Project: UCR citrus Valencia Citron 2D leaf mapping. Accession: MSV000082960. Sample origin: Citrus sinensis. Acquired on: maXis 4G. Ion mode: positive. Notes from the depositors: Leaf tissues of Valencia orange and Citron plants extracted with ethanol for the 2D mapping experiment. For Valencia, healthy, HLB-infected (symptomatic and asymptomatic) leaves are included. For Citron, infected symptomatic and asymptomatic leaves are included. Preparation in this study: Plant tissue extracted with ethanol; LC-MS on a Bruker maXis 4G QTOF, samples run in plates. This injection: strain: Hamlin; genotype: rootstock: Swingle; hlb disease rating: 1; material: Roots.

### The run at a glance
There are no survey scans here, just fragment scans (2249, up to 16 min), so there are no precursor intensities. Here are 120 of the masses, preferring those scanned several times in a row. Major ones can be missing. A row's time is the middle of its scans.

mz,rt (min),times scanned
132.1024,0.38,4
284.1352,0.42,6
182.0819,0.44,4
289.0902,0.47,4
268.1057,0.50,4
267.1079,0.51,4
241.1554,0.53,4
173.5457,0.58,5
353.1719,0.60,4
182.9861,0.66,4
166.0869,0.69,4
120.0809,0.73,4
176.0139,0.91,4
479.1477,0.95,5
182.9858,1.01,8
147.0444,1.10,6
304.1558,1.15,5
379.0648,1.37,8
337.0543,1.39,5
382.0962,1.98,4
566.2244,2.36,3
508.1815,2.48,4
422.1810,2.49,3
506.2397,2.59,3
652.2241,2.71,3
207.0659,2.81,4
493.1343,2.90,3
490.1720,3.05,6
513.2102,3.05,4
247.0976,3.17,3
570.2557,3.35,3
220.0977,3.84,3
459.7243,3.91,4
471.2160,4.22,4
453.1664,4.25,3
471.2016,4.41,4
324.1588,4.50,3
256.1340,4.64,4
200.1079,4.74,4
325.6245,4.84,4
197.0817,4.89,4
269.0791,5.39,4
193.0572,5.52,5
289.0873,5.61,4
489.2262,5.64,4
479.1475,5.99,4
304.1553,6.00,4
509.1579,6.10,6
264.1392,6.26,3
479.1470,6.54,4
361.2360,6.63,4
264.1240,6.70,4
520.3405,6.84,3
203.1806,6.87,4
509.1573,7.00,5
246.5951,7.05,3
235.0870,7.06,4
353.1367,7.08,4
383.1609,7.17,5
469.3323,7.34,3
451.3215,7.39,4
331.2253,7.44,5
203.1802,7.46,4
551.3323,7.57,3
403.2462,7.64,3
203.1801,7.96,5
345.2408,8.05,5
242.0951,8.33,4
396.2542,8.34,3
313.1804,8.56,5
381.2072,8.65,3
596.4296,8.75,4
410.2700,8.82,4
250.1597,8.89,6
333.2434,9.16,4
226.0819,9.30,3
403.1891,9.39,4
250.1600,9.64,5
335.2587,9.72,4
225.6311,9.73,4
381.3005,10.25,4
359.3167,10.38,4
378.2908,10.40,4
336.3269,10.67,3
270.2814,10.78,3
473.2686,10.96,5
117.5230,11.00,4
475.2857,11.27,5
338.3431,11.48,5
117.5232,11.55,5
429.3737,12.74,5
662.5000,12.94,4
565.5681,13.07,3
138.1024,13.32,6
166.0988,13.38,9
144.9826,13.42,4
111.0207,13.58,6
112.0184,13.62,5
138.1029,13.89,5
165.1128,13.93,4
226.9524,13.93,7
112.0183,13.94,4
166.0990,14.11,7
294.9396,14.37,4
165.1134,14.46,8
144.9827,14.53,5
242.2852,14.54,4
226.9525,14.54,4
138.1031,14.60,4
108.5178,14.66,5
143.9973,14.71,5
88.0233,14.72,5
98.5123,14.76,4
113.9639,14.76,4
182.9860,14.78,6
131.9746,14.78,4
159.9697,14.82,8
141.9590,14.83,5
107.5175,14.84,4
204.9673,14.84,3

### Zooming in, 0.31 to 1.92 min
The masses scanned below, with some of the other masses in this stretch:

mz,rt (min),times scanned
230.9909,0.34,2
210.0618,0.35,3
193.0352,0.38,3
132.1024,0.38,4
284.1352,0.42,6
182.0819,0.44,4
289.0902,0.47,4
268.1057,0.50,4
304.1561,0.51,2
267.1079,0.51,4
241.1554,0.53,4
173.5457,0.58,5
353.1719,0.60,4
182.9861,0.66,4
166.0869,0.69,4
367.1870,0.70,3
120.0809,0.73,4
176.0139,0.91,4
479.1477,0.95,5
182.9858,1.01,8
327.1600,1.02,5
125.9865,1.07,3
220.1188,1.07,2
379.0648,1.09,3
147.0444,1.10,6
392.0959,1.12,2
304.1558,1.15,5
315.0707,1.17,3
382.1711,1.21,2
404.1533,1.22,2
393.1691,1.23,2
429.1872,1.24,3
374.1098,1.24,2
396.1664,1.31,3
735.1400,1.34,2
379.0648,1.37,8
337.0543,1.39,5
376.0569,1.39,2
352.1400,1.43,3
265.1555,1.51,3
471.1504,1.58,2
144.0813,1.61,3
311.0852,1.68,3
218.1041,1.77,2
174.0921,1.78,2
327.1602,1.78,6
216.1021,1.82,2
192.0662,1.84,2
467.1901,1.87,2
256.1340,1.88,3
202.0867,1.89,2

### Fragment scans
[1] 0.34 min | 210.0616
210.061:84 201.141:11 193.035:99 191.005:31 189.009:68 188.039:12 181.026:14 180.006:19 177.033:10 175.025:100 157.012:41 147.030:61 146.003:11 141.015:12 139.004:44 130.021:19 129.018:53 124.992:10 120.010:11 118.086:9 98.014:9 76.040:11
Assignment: Ion formula C6H12NO7+; adduct and structure open. Confidence 0.94.
Peak formulas, by exact mass:
76.040: C2H6NO2+
129.018: C5H5O4+
147.030: C5H7O5+
157.012: C6H5O5+
175.025: C6H7O6+
193.035: C6H9O7+
210.061: precursor
Chance of each structure for C6H8O7 [M+NH4]+:
Citric acid, O=C(O)CC(O)(CC(=O)O)C(=O)O: 0.25
something else: 0.75

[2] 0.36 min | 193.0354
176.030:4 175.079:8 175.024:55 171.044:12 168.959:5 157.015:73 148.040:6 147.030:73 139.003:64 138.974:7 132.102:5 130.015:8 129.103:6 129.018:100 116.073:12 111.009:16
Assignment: Putatively Citric acid (C6H8O7, [M+H]+): O=C(O)CC(O)(CC(=O)O)C(=O)O Regioisomers cannot be ruled out by MS2. Belongs to Organic acids and derivatives > Carboxylic acids and derivatives.
Peak formulas, by exact mass:
111.009: C5H3O3+
129.018: C5H5O4+
147.030: C5H7O5+
157.015: C6H5O5+
175.024: C6H7O6+

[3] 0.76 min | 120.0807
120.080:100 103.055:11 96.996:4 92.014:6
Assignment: Ion formula C8H10N+; adduct and structure open. Confidence 0.97.
Peak formulas, by exact mass:
103.055: C8H7+
120.080: precursor

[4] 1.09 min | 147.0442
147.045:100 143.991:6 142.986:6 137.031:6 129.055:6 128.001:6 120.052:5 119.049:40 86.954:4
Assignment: Best ion formula, uncertain: C9H7O2+. Confidence 0.89.
Peak formulas, by exact mass:
119.049: C8H7O+
147.045: precursor

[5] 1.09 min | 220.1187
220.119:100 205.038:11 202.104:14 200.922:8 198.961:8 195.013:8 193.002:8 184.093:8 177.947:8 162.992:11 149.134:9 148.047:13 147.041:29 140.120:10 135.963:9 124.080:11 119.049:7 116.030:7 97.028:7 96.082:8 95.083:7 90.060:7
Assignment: Ion formula C9H18NO5+; adduct and structure open. A better scan would help confirm this.

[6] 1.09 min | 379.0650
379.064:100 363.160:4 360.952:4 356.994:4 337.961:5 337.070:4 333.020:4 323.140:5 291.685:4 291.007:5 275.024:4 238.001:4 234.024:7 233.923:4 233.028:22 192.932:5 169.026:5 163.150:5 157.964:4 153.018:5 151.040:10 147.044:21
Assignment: Best ion formula, uncertain: C15H16NaO10+. A better scan would help confirm this.

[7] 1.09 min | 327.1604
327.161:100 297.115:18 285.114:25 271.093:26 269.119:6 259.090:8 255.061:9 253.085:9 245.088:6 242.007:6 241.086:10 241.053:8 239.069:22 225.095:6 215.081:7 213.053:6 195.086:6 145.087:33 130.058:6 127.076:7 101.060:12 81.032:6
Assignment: Best ion formula, uncertain: C20H23O4+. Confidence 0.87.
Peak formulas, by exact mass:
101.060: C5H9O2+
127.076: C7H11O2+
145.087: C7H13O3+
239.069: C15H11O3+
241.086: C15H13O3+
253.085: C16H13O3+
269.119: C17H17O3+
285.114: C17H17O4+
297.115: C18H17O4+
327.161: precursor
Chance of each structure for C20H22O4 [M+H]+:
Dentatin, C=CC(C)(C)c1c2c(c(OC)c3ccc(=O)oc13)C=CC(C)(C)O2: 0.24
Dehydrodieugenol, C=CCc1cc(OC)c(O)c(-c2cc(CC=C)cc(OC)c2O)c1: 0.07
C=CCc1cc(O)c(O)c(-c2cc(CC=C)cc(OC)c2OC)c1: 0.03
something else: 0.66

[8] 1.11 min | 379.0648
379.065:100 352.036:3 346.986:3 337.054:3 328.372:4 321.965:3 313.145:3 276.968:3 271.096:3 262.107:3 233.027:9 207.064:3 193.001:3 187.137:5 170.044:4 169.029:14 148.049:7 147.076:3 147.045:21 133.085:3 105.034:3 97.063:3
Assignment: Best ion formula, uncertain: C15H16NaO10+. A better scan would help confirm this.

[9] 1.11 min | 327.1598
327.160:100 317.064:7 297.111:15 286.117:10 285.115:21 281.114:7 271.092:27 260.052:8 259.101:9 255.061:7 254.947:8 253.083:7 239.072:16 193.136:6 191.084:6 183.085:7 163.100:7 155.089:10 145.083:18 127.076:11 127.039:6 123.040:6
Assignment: Likely formula C20H22O4 ([M+H]+, ion C20H23O4+).

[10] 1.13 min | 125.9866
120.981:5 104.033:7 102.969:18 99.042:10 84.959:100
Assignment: Likely calcium adduct ion: CaC3H4NO2+. A better scan would help confirm this. Confidence 0.85.

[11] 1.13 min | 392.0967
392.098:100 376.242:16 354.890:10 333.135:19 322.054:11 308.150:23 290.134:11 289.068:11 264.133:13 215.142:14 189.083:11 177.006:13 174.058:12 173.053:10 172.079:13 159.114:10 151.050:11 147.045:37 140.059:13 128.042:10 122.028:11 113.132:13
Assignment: Ion formula C16H19NNaO9+; adduct and structure open. A better scan would help confirm this.

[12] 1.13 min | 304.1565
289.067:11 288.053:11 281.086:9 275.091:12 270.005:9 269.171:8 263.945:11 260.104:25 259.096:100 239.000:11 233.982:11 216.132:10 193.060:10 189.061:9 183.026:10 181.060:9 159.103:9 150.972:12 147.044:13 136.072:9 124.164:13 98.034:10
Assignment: Best ion formula, uncertain: C17H22NO4+. A better scan would help confirm this. Confidence 0.70.
Peak formulas, by exact mass:
147.044: C9H7O2+
159.103: C8H15O3+
259.096: C15H15O4+

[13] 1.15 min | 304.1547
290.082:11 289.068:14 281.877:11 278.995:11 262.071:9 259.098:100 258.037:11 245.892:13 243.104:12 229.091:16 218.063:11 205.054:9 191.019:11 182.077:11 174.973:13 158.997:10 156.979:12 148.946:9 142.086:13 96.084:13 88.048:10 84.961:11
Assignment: Best ion formula, uncertain: C17H22NO4+.

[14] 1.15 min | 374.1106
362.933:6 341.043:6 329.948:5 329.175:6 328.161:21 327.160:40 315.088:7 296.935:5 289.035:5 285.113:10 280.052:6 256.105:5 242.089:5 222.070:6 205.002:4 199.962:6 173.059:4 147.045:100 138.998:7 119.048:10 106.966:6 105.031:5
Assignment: [M+NH4]+ of C15H16O10; a weak lead is Coumaroyl + C6H9O8, O=C(C=Cc1ccc(O)cc1)OC(C(=O)O)C(O)C(O)C(O)C(=O)O or something close to it. A better scan would help confirm this. Confidence 0.66.
Peak formulas, by exact mass:
147.045: C9H7O2+
173.059: C11H9O2+
242.089: C7H16NO8+
289.035: C14H9O7+
Chance of each structure for C15H16O10 [M+NH4]+:
Coumaroyl + C6H9O8, O=C(C=Cc1ccc(O)cc1)OC(C(=O)O)C(O)C(O)C(O)C(=O)O: 0.37
O=C(C=Cc1ccc(OC(=O)C(O)CO)cc1)OOC(=O)C(O)CO: 0.03
something else: 0.60

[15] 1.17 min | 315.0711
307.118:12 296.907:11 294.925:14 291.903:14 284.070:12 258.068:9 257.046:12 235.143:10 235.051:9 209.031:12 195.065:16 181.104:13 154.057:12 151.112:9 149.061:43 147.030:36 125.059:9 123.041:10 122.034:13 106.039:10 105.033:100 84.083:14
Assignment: [M+H]+ of C13H14O9; best candidate, uncertain: 2-benzoyloxy-3,4,5-trihydroxyhexanedioic acid, O=C(OC(C(=O)O)C(O)C(O)C(O)C(=O)O)c1ccccc1. A better scan would help confirm this. Confidence 0.59.
Peak formulas, by exact mass:
105.033: C7H5O+
125.059: C7H9O2+
147.030: C5H7O5+
149.061: C9H9O2+
195.065: C10H11O4+
209.031: C6H9O8+
Chance of each structure for C13H14O9 [M+H]+:
2-benzoyloxy-3,4,5-trihydroxyhexanedioic acid, O=C(OC(C(=O)O)C(O)C(O)C(O)C(=O)O)c1ccccc1: 0.59
something else: 0.41

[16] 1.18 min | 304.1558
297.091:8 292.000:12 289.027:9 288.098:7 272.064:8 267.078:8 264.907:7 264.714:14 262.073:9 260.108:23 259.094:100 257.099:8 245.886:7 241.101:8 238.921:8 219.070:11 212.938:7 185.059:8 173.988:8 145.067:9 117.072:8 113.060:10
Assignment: Best ion formula, uncertain: C17H22NO4+. A better scan would help confirm this. Some main peaks are unassigned, so the spectrum may be mixed.

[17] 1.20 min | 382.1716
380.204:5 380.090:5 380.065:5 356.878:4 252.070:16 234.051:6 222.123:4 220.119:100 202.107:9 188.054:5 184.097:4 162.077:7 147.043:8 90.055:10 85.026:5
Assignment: [M+H]+ of C15H27NO10; a weak lead is CC(C)(COC1OC(CO)C(O)C(O)C1O)C(O)C(=O)NCCC(=O)O or something close to it. Confidence 0.52. Class: Fatty Acyls.
Peak formulas, by exact mass:
90.055: C3H8NO2+
162.077: C6H12NO4+
184.097: C9H14NO3+
202.107: C9H16NO4+
220.119: C9H18NO5+
252.070: C8H14NO8+
Chance of each structure for C15H27NO10 [M+H]+:
CC(C)(COC1OC(CO)C(O)C(O)C1O)C(O)C(=O)NCCC(=O)O: 0.22
something else: 0.78

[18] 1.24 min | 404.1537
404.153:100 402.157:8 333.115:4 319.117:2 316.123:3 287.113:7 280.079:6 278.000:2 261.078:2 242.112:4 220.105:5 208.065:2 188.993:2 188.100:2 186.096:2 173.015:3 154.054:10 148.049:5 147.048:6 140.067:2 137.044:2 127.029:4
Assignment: Elutes with scan 17, and the two masses fit one molecule, C15H27NO10, as [M+H]+ there and [M+Na]+ here. So this ion is probably C15H27NNaO10+.

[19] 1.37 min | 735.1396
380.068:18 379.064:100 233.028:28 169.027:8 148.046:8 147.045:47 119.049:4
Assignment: Ion formula C30H32NaO20+; adduct and structure open. Confidence 0.98.
Peak formulas, by exact mass:
119.049: C8H7O+
147.045: C9H7O2+
169.027: C9H6NaO2+
233.028: C6H10NaO8+

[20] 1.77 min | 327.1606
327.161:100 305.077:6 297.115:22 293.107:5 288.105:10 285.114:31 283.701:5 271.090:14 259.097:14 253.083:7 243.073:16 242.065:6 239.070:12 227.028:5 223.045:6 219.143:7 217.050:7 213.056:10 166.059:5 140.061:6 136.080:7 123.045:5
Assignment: Best ion formula, uncertain: C20H23O4+.

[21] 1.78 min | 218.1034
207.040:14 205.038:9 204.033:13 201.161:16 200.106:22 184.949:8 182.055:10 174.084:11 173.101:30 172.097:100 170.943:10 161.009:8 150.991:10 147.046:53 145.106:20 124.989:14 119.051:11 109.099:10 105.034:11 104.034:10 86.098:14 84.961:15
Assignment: Best ion formula, uncertain: C9H16NO5+. Some main peaks are unassigned, so the spectrum may be mixed.

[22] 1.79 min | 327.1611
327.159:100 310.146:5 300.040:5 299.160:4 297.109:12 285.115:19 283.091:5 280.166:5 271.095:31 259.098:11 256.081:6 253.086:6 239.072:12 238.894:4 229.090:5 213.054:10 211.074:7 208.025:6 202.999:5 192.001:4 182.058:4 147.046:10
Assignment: Best ion formula, uncertain: C20H23O4+.

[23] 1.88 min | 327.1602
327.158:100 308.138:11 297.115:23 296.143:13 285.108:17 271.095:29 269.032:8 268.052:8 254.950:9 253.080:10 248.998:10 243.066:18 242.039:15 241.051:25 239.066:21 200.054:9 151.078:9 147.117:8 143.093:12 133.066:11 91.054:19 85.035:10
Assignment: Best ion formula, uncertain: C20H23O4+.

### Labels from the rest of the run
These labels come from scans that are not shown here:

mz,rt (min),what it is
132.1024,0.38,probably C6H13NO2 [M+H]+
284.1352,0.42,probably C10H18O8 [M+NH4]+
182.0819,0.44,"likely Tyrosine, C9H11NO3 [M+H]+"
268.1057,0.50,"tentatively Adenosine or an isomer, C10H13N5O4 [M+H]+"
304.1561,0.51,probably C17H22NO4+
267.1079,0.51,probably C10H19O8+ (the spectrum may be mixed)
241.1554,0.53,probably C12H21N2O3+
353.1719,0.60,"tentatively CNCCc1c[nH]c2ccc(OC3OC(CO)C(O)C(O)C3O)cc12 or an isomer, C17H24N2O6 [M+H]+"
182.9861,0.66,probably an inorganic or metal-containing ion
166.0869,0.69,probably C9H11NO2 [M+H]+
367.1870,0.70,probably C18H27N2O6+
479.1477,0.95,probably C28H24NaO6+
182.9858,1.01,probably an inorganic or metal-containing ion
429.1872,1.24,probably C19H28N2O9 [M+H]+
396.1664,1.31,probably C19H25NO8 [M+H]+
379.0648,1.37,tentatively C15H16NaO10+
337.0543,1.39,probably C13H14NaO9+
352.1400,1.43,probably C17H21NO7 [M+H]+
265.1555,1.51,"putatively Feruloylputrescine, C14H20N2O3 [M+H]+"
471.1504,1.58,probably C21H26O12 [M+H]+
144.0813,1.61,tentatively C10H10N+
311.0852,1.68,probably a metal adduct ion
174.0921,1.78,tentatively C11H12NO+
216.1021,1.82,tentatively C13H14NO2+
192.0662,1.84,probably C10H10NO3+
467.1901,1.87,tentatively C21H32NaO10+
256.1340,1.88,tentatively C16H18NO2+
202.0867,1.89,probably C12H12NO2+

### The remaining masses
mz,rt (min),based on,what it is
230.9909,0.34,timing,probably [M+K]+ of the molecule that gives 193.0352 (putatively Citric acid)
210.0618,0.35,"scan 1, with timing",probably [M+NH4]+ of the molecule that gives 193.0352 (putatively Citric acid)
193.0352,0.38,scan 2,"putatively Citric acid, C6H8O7 [M+H]+"
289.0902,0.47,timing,probably [M+Na]+ of the molecule that gives 284.1352 (C10H18O8)
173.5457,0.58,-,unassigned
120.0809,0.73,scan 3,C8H10N+
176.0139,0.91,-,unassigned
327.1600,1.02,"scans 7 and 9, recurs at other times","probably C20H22O4 [M+H]+ (perhaps background, or a peak's tail)"
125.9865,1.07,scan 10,probably a calcium adduct ion
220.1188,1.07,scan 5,probably C9H18NO5+
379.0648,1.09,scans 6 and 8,tentatively C15H16NaO10+
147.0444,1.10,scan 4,tentatively C9H7O2+
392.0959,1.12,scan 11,probably C16H19NNaO9+
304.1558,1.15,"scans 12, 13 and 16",tentatively C17H22NO4+
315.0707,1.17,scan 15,"tentatively 2-benzoyloxy-3,4,5-trihydroxyhexanedioic acid, C13H14O9 [M+H]+"
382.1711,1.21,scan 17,"tentatively CC(C)(COC1OC(CO)C(O)C(O)C1O)C(O)C(=O)NCCC(=O)O or an isomer, C15H27NO10 [M+H]+"
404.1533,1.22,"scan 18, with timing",probably [M+Na]+ of the molecule that gives 382.1711 (C15H27NO10)
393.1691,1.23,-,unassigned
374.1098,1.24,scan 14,"tentatively Coumaroyl + C6H9O8 or an isomer, C15H16O10 [M+NH4]+"
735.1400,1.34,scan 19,C30H32NaO20+
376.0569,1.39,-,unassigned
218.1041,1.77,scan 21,tentatively C9H16NO5+ (the spectrum may be mixed)
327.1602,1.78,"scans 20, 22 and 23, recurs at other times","tentatively C20H23O4+ (perhaps background, or a peak's tail)"

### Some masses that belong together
- At 0.38 min, 3 masses probably come from one molecule, putatively Citric acid (C6H8O7): 193.0352 [M+H]+, 210.0618 [M+NH4]+ and 230.9909 [M+K]+.
- At 0.42 min, 2 masses probably come from one molecule, C10H18O8: 284.1352 [M+NH4]+ and 289.0902 [M+Na]+.
- At 1.21 min, 2 masses probably come from one molecule, tentatively CC(C)(COC1OC(CO)C(O)C(O)C1O)C(O)C(=O)NCCC(=O)O or an isomer (C15H27NO10): 382.1711 [M+H]+ and 404.1533 [M+Na]+.